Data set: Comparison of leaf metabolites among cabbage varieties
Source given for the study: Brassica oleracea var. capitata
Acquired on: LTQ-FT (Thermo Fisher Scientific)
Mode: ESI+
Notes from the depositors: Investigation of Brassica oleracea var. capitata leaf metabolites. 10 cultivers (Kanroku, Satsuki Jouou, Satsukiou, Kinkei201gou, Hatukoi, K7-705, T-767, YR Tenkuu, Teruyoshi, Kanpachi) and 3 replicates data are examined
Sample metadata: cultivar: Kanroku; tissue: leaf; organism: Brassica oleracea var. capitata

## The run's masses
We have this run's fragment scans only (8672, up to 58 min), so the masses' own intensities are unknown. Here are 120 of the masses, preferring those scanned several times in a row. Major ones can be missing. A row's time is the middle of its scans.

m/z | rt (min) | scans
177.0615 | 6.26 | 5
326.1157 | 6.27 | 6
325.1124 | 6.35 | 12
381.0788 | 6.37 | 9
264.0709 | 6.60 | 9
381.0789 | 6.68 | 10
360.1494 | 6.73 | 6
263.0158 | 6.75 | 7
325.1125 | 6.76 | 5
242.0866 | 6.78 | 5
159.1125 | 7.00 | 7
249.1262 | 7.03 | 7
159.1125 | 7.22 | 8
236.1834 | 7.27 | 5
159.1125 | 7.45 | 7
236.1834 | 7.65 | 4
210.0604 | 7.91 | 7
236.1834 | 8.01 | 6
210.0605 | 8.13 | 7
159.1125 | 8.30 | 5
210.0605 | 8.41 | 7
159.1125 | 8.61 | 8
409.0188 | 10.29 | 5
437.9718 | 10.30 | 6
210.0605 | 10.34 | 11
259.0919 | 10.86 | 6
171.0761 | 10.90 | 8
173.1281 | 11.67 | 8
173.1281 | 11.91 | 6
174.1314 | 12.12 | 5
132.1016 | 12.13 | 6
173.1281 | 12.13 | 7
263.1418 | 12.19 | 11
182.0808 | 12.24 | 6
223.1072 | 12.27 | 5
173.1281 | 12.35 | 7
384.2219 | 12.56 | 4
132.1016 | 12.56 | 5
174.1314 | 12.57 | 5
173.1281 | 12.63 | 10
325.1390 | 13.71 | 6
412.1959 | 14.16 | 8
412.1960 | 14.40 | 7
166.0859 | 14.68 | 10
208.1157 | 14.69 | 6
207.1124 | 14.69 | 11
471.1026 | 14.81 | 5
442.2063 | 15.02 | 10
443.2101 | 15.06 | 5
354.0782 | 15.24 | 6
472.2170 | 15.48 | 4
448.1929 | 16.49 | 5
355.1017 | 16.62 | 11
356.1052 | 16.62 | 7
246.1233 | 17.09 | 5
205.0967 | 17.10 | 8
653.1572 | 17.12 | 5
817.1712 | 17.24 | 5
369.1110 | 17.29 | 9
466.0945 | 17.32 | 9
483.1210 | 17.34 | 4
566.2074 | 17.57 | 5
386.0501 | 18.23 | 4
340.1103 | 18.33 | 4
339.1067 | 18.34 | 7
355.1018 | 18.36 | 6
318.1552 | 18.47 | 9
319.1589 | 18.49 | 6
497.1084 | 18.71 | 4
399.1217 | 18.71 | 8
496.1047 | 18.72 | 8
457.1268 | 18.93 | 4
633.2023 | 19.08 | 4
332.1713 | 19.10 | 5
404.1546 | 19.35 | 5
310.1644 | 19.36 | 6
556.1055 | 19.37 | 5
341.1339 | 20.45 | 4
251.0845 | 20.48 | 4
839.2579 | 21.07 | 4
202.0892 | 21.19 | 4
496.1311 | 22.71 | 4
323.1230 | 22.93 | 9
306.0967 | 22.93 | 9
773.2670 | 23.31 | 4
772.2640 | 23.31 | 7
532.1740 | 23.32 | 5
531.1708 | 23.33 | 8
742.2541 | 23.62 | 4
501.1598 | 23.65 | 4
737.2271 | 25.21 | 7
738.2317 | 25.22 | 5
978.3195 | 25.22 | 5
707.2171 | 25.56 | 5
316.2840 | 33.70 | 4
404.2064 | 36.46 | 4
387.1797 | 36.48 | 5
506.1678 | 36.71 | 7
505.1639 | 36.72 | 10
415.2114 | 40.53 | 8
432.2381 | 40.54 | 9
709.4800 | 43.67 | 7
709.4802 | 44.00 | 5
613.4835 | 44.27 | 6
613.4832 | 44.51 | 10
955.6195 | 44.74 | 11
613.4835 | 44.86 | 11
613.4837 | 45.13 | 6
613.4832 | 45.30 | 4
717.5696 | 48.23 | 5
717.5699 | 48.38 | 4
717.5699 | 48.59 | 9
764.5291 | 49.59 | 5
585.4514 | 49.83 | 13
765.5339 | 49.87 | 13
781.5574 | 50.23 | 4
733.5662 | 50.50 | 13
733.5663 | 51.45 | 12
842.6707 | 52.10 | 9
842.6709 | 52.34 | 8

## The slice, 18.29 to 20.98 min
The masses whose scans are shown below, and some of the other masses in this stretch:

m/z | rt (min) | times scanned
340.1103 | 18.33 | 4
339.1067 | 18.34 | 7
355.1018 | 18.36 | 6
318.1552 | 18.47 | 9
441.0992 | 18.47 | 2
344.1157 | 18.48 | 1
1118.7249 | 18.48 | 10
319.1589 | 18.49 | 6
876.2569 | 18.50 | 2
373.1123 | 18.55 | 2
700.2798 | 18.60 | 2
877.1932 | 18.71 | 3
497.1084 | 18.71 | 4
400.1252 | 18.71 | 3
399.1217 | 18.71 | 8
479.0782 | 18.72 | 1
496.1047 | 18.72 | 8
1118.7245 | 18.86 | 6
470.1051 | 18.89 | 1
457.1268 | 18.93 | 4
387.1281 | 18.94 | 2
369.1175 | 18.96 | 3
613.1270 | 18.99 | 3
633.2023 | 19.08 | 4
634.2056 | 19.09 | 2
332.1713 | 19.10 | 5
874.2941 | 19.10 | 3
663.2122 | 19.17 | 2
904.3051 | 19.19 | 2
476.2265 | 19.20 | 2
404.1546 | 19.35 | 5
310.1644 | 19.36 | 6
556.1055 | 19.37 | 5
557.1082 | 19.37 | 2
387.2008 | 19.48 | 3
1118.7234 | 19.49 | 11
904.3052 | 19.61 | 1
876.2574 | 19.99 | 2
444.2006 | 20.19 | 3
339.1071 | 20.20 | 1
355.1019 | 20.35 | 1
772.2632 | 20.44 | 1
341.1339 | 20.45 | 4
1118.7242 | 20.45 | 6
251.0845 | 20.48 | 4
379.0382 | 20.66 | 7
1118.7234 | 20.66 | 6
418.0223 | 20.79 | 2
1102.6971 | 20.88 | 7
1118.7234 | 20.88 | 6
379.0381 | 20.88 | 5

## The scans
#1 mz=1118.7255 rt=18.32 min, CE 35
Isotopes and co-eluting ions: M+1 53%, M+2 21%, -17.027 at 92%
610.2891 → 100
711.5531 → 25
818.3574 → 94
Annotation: Tentative composition C60H96N9O11+. This ion alone may not settle the call. Much of the strong signal is not assigned to this ion.

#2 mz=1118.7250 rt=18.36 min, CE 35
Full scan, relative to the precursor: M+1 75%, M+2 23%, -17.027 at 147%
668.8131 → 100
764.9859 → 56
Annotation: Tentative composition C60H96N9O11+. This ion alone may not settle the call. Much of the strong signal is not assigned to this ion.

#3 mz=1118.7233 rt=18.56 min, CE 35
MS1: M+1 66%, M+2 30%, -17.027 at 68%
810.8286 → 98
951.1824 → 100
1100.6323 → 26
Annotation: Tentative composition C60H96N9O11+. This ion alone may not settle the call. Much of the strong signal is not assigned to this ion.

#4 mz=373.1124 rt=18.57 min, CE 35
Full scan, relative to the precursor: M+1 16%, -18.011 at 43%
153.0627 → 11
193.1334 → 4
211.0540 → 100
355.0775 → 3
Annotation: Tentative composition C16H21O10+. This ion alone may not settle the call. Much of the strong signal is not assigned to this ion.

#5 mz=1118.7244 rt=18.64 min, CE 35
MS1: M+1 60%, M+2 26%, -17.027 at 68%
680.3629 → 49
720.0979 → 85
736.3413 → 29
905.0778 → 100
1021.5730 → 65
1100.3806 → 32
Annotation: The ion is C60H96N9O11+. This ion alone may not settle the call. Much of the strong signal is not assigned to this ion.

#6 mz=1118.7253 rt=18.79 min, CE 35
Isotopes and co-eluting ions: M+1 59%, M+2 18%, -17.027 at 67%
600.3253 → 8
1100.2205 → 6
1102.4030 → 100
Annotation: The ion is C60H96N9O11+. This ion alone may not settle the call. Much of the strong signal is not assigned to this ion.

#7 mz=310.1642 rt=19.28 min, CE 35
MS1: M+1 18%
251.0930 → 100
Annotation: Tentatively Sinapine, COc1cc(C=CC(=O)OCC[N+](C)(C)C)cc(OC)c1O (C16H24NO5, [M]+). A better scan would help confirm this. Estimated probability 0.59.
Ranked candidates for C16H24NO5 [M]+:
  0.59 Sinapine, COc1cc(C=CC(=O)OCC[N+](C)(C)C)cc(OC)c1O
  0.11 COc1cc(C=CC(=O)OCC[N+](C)(C)C)c(OC)cc1O
  0.30 not listed
Peak formulas, by exact mass:
  m/z 251.0930 C13H15O5+ (C3H9N lost)

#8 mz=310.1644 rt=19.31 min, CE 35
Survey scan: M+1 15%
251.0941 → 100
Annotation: Tentative composition C16H24NO5+. A better scan would help confirm this. Much of the strong signal is not assigned to this ion.

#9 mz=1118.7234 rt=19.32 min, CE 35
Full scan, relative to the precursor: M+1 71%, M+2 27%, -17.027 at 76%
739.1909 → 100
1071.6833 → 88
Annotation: Tentative composition C60H96N9O11+. This ion alone may not settle the call. Much of the strong signal is not assigned to this ion.

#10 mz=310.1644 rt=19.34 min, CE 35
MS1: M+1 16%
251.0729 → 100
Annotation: Tentative composition C16H24NO5+. A better scan would help confirm this. Much of the strong signal is not assigned to this ion.

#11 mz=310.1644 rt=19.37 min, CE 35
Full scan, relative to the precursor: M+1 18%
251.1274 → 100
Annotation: Tentatively Sinapine, COc1cc(C=CC(=O)OCC[N+](C)(C)C)cc(OC)c1O (C16H24NO5, [M]+). A better scan would help confirm this. Estimated probability 0.61.
Ranked candidates for C16H24NO5 [M]+:
  0.61 Sinapine, COc1cc(C=CC(=O)OCC[N+](C)(C)C)cc(OC)c1O
  0.06 COc1cc(C=CC(=O)OCC[N+](C)(C)C)c(OC)cc1O
  0.33 not listed
Peak formulas, by exact mass:
  m/z 251.1274 C14H19O4+ (C2H5NO lost)

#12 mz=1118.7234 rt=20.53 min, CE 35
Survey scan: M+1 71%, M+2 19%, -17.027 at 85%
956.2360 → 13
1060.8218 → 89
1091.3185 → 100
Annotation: Tentative composition C60H96N9O11+. This ion alone may not settle the call. Much of the strong signal is not assigned to this ion.

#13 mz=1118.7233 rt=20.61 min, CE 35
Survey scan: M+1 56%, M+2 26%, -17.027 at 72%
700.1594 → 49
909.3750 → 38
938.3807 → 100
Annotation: Tentative composition C60H96N9O11+. This ion alone may not settle the call. Much of the strong signal is not assigned to this ion.

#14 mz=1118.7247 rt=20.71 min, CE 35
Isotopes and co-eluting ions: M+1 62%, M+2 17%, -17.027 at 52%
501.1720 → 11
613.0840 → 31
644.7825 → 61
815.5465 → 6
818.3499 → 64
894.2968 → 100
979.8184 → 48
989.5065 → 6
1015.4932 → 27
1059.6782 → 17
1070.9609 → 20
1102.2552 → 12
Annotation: Tentative composition C60H96N9O11+. This ion alone may not settle the call. Much of the strong signal is not assigned to this ion.

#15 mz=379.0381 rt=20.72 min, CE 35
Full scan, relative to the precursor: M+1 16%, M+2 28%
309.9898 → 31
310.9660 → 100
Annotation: Likely inorganic or metal-containing ion. A better scan would help confirm this. Estimated probability 0.78.

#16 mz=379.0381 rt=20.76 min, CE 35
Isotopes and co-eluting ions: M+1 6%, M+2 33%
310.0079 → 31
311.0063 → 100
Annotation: Likely inorganic or metal-containing ion. A better scan would help confirm this. Estimated probability 0.78.

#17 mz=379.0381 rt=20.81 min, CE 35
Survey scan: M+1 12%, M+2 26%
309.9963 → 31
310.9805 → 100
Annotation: Likely inorganic or metal-containing ion. A better scan would help confirm this. Estimated probability 0.78.

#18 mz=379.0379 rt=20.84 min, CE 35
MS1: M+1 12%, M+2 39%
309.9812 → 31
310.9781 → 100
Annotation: Likely inorganic or metal-containing ion. A better scan would help confirm this. Estimated probability 0.78.

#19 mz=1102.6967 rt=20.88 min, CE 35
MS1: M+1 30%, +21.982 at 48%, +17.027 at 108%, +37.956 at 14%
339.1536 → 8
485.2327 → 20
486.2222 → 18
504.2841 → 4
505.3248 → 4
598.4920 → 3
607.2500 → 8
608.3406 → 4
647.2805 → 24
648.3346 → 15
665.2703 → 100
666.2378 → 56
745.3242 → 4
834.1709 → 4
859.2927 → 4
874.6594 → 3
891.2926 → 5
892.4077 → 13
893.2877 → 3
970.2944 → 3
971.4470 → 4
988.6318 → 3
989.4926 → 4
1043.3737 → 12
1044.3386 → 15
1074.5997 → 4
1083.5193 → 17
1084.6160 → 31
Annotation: Tentatively Aureobasidin A, CCC(C)C1NC(=O)C2CCCN2C(=O)C(Cc2ccccc2)N(C)C(=O)C(Cc2ccccc2)NC(=O)C(C(C)C)N(C)C(=O)C(C(C)CC)OC(=O)C(C(C)(C)O)N(C)C(=O)C(CC(C)C)NC(=O)C(C(C)C)N(C)C1=O or a related isomer (C60H92N8O11, [M+H]+). Estimated probability 0.52. Likely class: Peptidomimetics. The selected precursor is its M+1 isotope peak.

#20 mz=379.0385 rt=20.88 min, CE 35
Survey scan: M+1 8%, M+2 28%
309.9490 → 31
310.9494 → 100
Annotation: Likely inorganic or metal-containing ion. A better scan would help confirm this. Estimated probability 0.78.

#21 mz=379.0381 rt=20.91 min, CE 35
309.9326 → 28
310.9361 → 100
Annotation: Likely inorganic or metal-containing ion. A better scan would help confirm this. Estimated probability 0.78.

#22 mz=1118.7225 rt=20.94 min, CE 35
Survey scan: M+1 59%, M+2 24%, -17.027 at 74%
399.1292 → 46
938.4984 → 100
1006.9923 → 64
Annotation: Tentative composition C60H96N9O11+. This ion alone may not settle the call. Much of the strong signal is not assigned to this ion.

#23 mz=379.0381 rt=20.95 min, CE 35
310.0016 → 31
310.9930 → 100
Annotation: Likely inorganic or metal-containing ion. A better scan would help confirm this. Estimated probability 0.78.

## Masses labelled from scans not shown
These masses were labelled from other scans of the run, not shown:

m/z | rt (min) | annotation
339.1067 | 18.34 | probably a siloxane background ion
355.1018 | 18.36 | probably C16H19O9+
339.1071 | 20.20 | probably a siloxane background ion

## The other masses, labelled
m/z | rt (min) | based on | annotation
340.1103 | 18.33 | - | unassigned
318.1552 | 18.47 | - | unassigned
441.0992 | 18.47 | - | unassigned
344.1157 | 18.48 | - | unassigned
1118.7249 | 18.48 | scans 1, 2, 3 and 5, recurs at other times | tentatively C60H96N9O11+ (the spectrum may be mixed) (perhaps background, or a peak's tail)
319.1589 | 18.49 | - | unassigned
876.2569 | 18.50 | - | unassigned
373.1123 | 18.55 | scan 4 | tentatively C16H21O10+ (the spectrum may be mixed)
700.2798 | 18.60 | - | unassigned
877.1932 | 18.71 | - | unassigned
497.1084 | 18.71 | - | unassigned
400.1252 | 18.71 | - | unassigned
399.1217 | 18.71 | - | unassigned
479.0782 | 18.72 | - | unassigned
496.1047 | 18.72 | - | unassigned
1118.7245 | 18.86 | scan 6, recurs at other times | probably C60H96N9O11+ (the spectrum may be mixed) (perhaps background, or a peak's tail)
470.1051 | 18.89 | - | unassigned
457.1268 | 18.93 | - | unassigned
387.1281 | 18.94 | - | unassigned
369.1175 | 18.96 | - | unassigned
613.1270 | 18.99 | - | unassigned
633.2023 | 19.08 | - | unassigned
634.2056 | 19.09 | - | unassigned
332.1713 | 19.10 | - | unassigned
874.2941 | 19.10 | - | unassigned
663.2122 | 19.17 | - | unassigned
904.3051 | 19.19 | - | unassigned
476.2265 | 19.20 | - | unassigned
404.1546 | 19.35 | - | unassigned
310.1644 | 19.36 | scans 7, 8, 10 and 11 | tentatively Sinapine, C16H24NO5 [M]+
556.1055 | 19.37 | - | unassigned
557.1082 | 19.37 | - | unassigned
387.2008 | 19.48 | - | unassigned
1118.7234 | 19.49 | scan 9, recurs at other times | tentatively C60H96N9O11+ (the spectrum may be mixed) (perhaps background, or a peak's tail)
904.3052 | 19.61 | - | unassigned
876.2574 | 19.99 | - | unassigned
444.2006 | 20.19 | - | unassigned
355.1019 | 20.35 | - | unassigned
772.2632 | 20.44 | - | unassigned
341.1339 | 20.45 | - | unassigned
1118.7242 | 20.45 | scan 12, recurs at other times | tentatively C60H96N9O11+ (the spectrum may be mixed) (perhaps background, or a peak's tail)
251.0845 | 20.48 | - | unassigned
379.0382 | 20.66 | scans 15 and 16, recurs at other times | probably an inorganic or metal-containing ion (perhaps background, or a peak's tail)
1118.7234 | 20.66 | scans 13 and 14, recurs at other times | tentatively C60H96N9O11+ (the spectrum may be mixed) (perhaps background, or a peak's tail)
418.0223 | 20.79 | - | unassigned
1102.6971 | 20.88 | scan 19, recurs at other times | perhaps an isotope peak of C60H93N8O11+ (perhaps background, or a peak's tail)
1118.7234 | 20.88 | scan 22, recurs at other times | tentatively C60H96N9O11+ (the spectrum may be mixed) (perhaps background, or a peak's tail)
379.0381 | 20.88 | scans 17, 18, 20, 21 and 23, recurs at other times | probably an inorganic or metal-containing ion (perhaps background, or a peak's tail)